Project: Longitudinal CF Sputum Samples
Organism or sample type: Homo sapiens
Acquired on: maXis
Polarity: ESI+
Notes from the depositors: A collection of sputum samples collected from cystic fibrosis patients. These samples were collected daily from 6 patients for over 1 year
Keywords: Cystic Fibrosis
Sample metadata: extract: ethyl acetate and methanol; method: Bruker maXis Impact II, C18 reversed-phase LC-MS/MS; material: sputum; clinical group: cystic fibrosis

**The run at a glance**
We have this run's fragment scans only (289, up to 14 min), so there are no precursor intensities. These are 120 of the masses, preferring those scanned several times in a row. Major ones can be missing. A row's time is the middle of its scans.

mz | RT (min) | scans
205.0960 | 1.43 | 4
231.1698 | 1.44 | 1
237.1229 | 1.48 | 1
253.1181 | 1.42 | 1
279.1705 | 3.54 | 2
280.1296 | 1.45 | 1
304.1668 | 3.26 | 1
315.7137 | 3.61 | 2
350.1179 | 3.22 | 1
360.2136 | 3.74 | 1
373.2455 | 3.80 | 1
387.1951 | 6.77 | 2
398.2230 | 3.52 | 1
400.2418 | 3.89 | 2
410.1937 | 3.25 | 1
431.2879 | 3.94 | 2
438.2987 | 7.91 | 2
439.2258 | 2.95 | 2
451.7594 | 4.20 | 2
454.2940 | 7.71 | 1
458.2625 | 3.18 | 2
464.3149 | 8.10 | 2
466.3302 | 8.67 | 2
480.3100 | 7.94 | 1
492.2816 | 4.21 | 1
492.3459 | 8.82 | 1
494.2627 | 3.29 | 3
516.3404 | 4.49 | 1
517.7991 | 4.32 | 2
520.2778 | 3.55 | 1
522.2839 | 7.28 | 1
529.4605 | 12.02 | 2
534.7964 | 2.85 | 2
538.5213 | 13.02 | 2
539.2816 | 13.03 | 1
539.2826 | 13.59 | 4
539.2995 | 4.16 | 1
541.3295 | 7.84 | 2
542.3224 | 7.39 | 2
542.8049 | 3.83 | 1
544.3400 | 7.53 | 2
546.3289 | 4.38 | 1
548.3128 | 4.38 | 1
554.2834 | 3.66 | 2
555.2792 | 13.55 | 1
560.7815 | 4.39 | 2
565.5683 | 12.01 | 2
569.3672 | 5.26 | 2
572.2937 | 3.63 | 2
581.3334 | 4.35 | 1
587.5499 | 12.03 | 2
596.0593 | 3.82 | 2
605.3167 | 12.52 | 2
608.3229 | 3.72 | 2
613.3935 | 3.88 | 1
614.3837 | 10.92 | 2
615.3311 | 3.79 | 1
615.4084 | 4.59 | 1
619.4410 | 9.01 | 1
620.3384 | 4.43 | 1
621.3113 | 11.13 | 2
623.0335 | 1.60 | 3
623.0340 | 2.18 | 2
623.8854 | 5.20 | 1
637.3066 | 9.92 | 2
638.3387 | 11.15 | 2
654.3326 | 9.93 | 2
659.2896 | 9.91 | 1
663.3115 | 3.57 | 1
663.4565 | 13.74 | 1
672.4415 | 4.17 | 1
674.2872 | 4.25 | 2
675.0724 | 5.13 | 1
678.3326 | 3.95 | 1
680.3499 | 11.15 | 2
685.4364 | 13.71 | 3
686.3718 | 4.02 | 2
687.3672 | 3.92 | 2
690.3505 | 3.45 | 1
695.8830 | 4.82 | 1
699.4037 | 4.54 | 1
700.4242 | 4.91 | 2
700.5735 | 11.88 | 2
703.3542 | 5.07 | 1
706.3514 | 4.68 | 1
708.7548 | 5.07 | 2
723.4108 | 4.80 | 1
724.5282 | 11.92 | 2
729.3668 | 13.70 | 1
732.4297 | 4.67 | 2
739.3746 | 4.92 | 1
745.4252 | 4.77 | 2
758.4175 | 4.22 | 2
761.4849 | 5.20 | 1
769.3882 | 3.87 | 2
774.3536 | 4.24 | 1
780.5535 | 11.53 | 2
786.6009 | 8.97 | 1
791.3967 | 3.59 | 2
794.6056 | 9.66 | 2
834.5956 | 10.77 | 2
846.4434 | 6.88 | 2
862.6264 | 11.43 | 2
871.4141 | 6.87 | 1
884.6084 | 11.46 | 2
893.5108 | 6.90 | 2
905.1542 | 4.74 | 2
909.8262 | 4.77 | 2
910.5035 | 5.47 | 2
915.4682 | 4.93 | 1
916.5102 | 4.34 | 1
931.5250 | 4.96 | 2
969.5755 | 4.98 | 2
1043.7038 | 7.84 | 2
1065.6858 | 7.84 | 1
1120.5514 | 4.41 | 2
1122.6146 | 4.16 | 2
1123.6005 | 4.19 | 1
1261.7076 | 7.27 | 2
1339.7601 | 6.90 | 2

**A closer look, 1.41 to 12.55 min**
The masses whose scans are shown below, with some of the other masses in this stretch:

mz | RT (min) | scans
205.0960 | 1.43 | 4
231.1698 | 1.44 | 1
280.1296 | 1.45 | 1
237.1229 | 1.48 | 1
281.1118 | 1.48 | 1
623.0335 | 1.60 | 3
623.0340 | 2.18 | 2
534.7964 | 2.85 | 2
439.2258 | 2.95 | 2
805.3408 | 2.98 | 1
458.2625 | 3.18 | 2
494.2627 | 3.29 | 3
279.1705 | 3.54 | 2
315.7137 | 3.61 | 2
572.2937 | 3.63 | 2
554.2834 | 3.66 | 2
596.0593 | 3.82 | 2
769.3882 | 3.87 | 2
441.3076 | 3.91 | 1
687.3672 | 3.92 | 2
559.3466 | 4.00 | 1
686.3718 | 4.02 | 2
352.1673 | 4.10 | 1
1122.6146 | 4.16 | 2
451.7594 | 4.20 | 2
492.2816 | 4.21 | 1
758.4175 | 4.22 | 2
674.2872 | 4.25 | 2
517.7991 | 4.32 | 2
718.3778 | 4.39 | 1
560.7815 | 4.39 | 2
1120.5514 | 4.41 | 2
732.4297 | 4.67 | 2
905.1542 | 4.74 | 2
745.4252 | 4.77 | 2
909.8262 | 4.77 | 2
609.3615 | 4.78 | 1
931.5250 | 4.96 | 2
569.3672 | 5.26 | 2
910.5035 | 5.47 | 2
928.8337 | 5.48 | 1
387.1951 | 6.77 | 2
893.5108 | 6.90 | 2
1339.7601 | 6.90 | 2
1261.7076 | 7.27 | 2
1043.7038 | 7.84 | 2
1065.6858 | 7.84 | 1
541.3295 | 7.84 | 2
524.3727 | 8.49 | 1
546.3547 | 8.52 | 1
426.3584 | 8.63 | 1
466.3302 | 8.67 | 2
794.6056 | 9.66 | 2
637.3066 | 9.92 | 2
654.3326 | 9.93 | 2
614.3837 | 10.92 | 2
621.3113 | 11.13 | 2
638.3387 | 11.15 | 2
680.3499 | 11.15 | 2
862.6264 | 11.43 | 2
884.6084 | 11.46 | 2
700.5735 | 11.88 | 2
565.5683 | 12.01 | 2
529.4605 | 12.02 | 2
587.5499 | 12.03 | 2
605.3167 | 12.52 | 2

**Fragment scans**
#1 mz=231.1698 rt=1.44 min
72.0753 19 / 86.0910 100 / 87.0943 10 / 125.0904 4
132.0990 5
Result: Tentative composition C11H23N2O3+. This scan alone may not settle the call. Some main peaks are unassigned, so the spectrum may be mixed.

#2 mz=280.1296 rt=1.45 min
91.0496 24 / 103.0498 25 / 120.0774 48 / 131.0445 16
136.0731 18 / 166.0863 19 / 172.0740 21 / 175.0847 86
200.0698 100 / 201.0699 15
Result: [M+H]+ of C13H17N3O4. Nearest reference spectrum asparaginyl-phenylalanine, NC(=O)CC(N)C(=O)NC(Cc1ccccc1)C(=O)O; the fit is partial, so an isomer is as likely.
Fragment ions:
  91.0496 = C2H7N2O2+
  103.0498 = C3H7N2O2+
  120.0774 = C3H10N3O2+
  131.0445 = C4H7N2O3+
  166.0863 = C9H12NO2+
  200.0698 = C12H10NO2+

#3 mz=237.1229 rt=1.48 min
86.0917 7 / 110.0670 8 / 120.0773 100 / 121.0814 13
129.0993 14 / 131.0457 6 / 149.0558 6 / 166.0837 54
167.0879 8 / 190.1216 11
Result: Tentatively Ala-phe, CC(N)C(=O)NC(Cc1ccccc1)C(=O)O or a related isomer (C12H16N2O3, [M+H]+).
Possible structures for C12H16N2O3 [M+H]+ (probability):
  0.27 Ala-phe, CC(N)C(=O)NC(Cc1ccccc1)C(=O)O
  0.04 beta-Ala-Phe, NCCC(=O)NC(Cc1ccccc1)C(=O)O
  0.69 other
Fragment ions:
  131.0457 = C4H7N2O3+

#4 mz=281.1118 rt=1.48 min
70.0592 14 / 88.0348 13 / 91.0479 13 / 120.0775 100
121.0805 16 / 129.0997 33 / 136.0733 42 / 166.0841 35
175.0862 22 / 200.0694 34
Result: Tentatively Asp-Phe, NC(CC(=O)O)C(=O)NC(Cc1ccccc1)C(=O)O or a related isomer (C13H16N2O5, [M+H]+).
Fragment ions:
  175.0862 = C10H11N2O+
  200.0694 = C12H10NO2+

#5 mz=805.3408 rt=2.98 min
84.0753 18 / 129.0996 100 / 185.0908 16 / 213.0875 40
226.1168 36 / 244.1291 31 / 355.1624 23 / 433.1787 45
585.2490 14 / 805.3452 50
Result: Tentative composition C32H53N8O14S+.

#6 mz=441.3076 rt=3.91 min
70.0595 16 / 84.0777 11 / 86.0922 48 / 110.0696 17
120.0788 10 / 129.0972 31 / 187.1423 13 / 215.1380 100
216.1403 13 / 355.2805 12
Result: Likely formula C22H40N4O5 ([M+H]+, ion C22H41N4O5+).

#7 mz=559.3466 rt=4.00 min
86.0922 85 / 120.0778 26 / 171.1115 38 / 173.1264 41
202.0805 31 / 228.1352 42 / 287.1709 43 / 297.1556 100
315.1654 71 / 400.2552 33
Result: Likely formula C25H46N6O8 ([M+H]+, ion C25H47N6O8+).
Fragment ions:
  228.1352 = C10H18N3O3+
  287.1709 = C12H23N4O4+
  315.1654 = C13H23N4O5+
  400.2552 = C18H34N5O5+

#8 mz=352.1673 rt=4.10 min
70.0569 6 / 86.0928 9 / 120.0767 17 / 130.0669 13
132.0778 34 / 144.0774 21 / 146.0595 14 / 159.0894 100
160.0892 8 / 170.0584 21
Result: C20H21N3O3, seen as [M+H]+. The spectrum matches Trp-Phe, C(c1ccccc1)C(NC(=O)C(N)Cc1c[nH]c2ccccc12)C(=O)O (MSI level 2).
Fragment ions:
  120.0767 = C3H10N3O2+
  144.0774 = C5H10N3O2+
  146.0595 = C9H8NO+

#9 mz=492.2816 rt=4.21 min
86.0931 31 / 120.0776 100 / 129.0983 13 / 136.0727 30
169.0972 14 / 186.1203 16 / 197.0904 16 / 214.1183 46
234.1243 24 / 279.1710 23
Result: Tentative composition C24H38N5O6+.
Fragment ions:
  120.0776 = C3H10N3O2+
  169.0972 = C8H13N2O2+
  214.1183 = C9H16N3O3+
  234.1243 = C12H16N3O2+
  279.1710 = C15H23N2O3+

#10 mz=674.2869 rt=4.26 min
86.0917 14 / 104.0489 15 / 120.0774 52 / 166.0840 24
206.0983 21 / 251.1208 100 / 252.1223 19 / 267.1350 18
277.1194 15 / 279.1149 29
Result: Likely formula C32H43N5O9S ([M+H]+, ion C32H44N5O9S+).
Possible structures for C32H43N5O9S [M+H]+ (probability):
  0.18 CSCCC(N)C(=O)NC(Cc1ccccc1)C(=O)NC(CCC(=O)O)C(=O)NC(C(=O)NC(Cc1ccccc1)C(=O)O)C(C)O (in silico)
  0.82 other
Fragment ions:
  104.0489 = C7H6N+
  120.0774 = C3H10N3O2+
  251.1208 = C13H19N2OS+
  267.1350 = C13H19N2O4+
  277.1194 = C14H17N2O4+

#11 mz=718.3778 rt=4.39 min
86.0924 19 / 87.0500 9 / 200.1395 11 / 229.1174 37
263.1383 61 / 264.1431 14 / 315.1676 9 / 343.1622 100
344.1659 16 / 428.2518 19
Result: Likely formula C34H51N7O10 ([M+H]+, ion C34H52N7O10+).
Fragment ions:
  200.1395 = C9H18N3O2+
  229.1174 = C10H17N2O4+
  263.1383 = C14H19N2O3+
  343.1622 = C14H23N4O6+

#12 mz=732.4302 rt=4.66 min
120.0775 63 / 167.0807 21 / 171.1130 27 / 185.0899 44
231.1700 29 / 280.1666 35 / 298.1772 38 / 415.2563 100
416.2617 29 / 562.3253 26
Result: Likely formula C36H57N7O9 ([M+H]+, ion C36H58N7O9+).
Fragment ions:
  120.0775 = C3H10N3O2+
  167.0807 = C8H11N2O2+
  171.1130 = C8H15N2O2+
  185.0899 = C6H11N5O2+•
  231.1700 = C11H23N2O3+
  280.1666 = C14H22N3O3+

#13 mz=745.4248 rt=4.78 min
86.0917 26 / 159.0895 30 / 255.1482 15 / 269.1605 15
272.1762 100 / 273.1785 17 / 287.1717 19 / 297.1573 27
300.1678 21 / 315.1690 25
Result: Likely formula C36H56N8O9 ([M+H]+, ion C36H57N8O9+).
Fragment ions:
  255.1482 = C16H19N2O+
  272.1762 = C16H22N3O+

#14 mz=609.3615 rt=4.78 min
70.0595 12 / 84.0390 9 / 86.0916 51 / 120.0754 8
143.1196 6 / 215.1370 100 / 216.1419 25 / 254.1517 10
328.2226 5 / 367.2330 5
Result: Likely formula C29H48N6O8 ([M+H]+, ion C29H49N6O8+). This scan alone may not settle the call.
Fragment ions:
  328.2226 = C16H30N3O4+

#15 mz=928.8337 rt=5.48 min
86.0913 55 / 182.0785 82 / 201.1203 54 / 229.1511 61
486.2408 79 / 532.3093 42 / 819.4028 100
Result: Tentative composition C59H110NO6+. Some main peaks are unassigned, so the spectrum may be mixed.

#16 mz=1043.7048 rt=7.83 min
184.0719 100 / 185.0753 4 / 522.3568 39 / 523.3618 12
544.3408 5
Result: The ion is C52H105N2O14P2+.

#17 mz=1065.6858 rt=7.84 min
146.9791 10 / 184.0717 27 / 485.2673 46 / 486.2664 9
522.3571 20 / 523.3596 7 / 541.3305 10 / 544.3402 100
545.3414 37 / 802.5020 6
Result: The ion is C52H104N2NaO14P2+. Some main peaks are unassigned, so the spectrum may be mixed.

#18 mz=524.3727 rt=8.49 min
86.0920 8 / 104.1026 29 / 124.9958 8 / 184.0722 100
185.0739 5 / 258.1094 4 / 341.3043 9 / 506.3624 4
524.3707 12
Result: C26H54NO7P, seen as [M+H]+: LPC 18:0. The spectrum gives chain length, not branching or attachment site.
Fragment ions:
  184.0722 = C5H15NO4P+
  258.1094 = C8H21NO6P+
  341.3043 = C21H41O3+
  506.3624 = C26H53NO6P+ (H2O lost)
  524.3707 = C26H55NO7P+ precursor

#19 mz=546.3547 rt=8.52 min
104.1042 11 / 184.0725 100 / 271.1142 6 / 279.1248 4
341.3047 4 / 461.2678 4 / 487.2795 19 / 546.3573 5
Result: Comes out with scan 18, and together they fit one molecule, C26H54NO7P, as [M+H]+ there and [M+Na]+ here. So this ion is probably C26H54NNaO7P+.
Fragment ions:
  341.3047 = C21H41O3+
  487.2795 = C23H45NaO7P+ (C3H9N lost)
  546.3573 = C26H54NNaO7P+ precursor

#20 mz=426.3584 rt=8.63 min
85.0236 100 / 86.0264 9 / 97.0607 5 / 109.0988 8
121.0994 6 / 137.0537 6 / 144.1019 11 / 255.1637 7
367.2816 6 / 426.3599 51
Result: The ion is C25H48NO4+. This scan alone may not settle the call. Some main peaks are unassigned, so the spectrum may be mixed.

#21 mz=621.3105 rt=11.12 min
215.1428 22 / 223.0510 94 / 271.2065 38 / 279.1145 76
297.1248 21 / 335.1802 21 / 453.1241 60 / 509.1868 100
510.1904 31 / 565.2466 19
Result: Likely formula C33H50O7P2 ([M+H]+, ion C33H51O7P2+). Likely class: Benzene and substituted derivatives.
Fragment ions:
  215.1428 = C15H19O+
  223.0510 = C11H12O3P+
  271.2065 = C19H27O+
  279.1145 = C15H20O3P+
  297.1248 = C15H22O4P+
  335.1802 = C26H23+
  453.1241 = C21H27O7P2+
  509.1868 = C25H35O7P2+
  565.2466 = C29H43O7P2+ (C4H8 lost)

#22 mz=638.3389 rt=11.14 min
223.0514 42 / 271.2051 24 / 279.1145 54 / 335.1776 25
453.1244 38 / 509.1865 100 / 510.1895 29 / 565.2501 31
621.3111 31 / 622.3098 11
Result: Elutes with scan 21, and together they fit one molecule, C33H50O7P2, as [M+H]+ there and [M+NH4]+ here. [M+NH4]+ of C33H50O7P2; best candidate, uncertain: CC(C)(C)c1ccc(OP2OCC3(CO2)COP(=O)(Oc2ccc(C(C)(C)C)cc2C(C)(C)C)OC3)c(C(C)(C)C)c1.
Possible structures for C33H50O7P2 [M+NH4]+ (probability):
  0.53 CC(C)(C)c1ccc(OP2OCC3(CO2)COP(=O)(Oc2ccc(C(C)(C)C)cc2C(C)(C)C)OC3)c(C(C)(C)C)c1
  0.47 other
Fragment ions:
  223.0514 = C11H12O3P+
  271.2051 = C19H27O+
  279.1145 = C15H20O3P+
  453.1244 = C21H27O7P2+
  509.1865 = C25H35O7P2+
  565.2501 = C29H43O7P2+ (C4H11N lost)
  621.3111 = C33H51O7P2+ (NH3 lost)

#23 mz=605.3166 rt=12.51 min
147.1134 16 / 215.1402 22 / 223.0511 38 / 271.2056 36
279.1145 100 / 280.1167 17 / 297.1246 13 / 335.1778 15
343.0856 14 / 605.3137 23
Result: [M+H]+ of C33H50O6P2. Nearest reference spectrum Bis (2,4-di-tert-butylphenyl) pentaerythritol diphosphite, CC(C)(C)c1ccc(OP2OCC3(CO2)COP(Oc2ccc(C(C)(C)C)cc2C(C)(C)C)OC3)c(C(C)(C)C)c1; the fit is partial, so an isomer is as likely.
Fragment ions:
  223.0511 = C11H12O3P+
  271.2056 = C19H27O+
  279.1145 = C15H20O3P+
  335.1778 = C19H28O3P+
  605.3137 = C33H51O6P2+ precursor

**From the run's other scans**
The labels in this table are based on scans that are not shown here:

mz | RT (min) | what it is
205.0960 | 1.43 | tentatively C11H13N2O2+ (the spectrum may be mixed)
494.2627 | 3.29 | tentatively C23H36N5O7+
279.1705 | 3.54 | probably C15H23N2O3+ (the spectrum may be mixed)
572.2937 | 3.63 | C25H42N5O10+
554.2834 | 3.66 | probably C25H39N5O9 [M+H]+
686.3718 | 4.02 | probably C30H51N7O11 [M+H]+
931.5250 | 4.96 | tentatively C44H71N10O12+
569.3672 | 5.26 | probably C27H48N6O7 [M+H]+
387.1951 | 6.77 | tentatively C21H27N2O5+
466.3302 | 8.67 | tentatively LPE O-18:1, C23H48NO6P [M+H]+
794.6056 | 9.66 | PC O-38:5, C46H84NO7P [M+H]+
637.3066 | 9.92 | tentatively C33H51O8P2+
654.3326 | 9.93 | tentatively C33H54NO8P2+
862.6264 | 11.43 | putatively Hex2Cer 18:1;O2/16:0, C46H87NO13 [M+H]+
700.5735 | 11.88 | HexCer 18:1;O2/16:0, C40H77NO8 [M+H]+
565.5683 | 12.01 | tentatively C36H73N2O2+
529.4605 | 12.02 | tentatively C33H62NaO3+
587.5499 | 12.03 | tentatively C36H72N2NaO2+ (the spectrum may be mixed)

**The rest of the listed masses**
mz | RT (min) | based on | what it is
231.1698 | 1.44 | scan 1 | tentatively C11H23N2O3+ (the spectrum may be mixed)
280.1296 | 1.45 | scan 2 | tentatively asparaginyl-phenylalanine or an isomer, C13H17N3O4 [M+H]+
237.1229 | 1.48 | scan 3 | tentatively Ala-phe or an isomer, C12H16N2O3 [M+H]+
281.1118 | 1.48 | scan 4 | tentatively Asp-Phe or an isomer, C13H16N2O5 [M+H]+
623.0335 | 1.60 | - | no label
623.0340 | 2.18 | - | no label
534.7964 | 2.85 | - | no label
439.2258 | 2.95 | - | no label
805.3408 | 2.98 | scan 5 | tentatively C32H53N8O14S+
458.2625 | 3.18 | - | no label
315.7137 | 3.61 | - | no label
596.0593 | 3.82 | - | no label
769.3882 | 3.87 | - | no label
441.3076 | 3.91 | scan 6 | probably C22H40N4O5 [M+H]+
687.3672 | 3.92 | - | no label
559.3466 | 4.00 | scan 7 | probably C25H46N6O8 [M+H]+
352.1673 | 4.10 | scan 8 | putatively Trp-Phe, C20H21N3O3 [M+H]+
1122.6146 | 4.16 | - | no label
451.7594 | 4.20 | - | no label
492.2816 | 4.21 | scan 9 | tentatively C24H38N5O6+
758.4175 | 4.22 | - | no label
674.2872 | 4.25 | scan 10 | probably C32H43N5O9S [M+H]+
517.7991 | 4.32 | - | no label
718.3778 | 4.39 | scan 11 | probably C34H51N7O10 [M+H]+
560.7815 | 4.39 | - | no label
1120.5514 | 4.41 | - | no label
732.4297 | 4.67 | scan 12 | probably C36H57N7O9 [M+H]+
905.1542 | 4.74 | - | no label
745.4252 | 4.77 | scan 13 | probably C36H56N8O9 [M+H]+
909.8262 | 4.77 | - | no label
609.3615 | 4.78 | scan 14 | probably C29H48N6O8 [M+H]+
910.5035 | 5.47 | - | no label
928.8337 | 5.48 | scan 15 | tentatively C59H110NO6+ (the spectrum may be mixed)
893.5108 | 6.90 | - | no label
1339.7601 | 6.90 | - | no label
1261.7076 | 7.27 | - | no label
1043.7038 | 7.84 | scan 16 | C52H105N2O14P2+
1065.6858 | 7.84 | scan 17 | probably C52H104N2NaO14P2+ (the spectrum may be mixed)
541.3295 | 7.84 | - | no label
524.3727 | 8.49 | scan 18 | putatively LPC 18:0, C26H54NO7P [M+H]+
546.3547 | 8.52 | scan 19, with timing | probably [M+Na]+ of the molecule that gives 524.3727 (putatively LPC 18:0)
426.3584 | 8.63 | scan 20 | probably C25H48NO4+ (the spectrum may be mixed)
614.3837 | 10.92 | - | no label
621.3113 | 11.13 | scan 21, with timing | probably [M+H]+ of the molecule that gives 638.3387 (C33H50O7P2), usually a lab contaminant
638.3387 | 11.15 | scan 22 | tentatively CC(C)(C)c1ccc(OP2OCC3(CO2)COP(=O)(Oc2ccc(C(C)(C)C)cc2C(C)(C)C)OC3)c(C(C)(C)C)c1, C33H50O7P2 [M+NH4]+, usually a lab contaminant
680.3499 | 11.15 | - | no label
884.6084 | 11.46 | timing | probably [M+Na]+ of the molecule that gives 862.6264 (putatively Hex2Cer 18:1;O2/16:0)
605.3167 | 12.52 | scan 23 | tentatively Bis (2,4-di-tert-butylphenyl) pentaerythritol diphosphite or an isomer, C33H50O6P2 [M+H]+, usually a lab contaminant

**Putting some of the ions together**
- At 8.49 min, 2 masses probably come from one molecule, putatively LPC 18:0 (C26H54NO7P): 524.3727 [M+H]+ and 546.3547 [M+Na]+.
- At 11.15 min, 2 masses probably come from one molecule, tentatively CC(C)(C)c1ccc(OP2OCC3(CO2)COP(=O)(Oc2ccc(C(C)(C)C)cc2C(C)(C)C)OC3)c(C(C)(C)C)c1 (C33H50O7P2), usually a lab contaminant: 638.3387 [M+NH4]+ and 621.3113 [M+H]+.
- At 11.43 min, 2 masses probably come from one molecule, putatively Hex2Cer 18:1;O2/16:0 (C46H87NO13): 862.6264 [M+H]+ and 884.6084 [M+Na]+.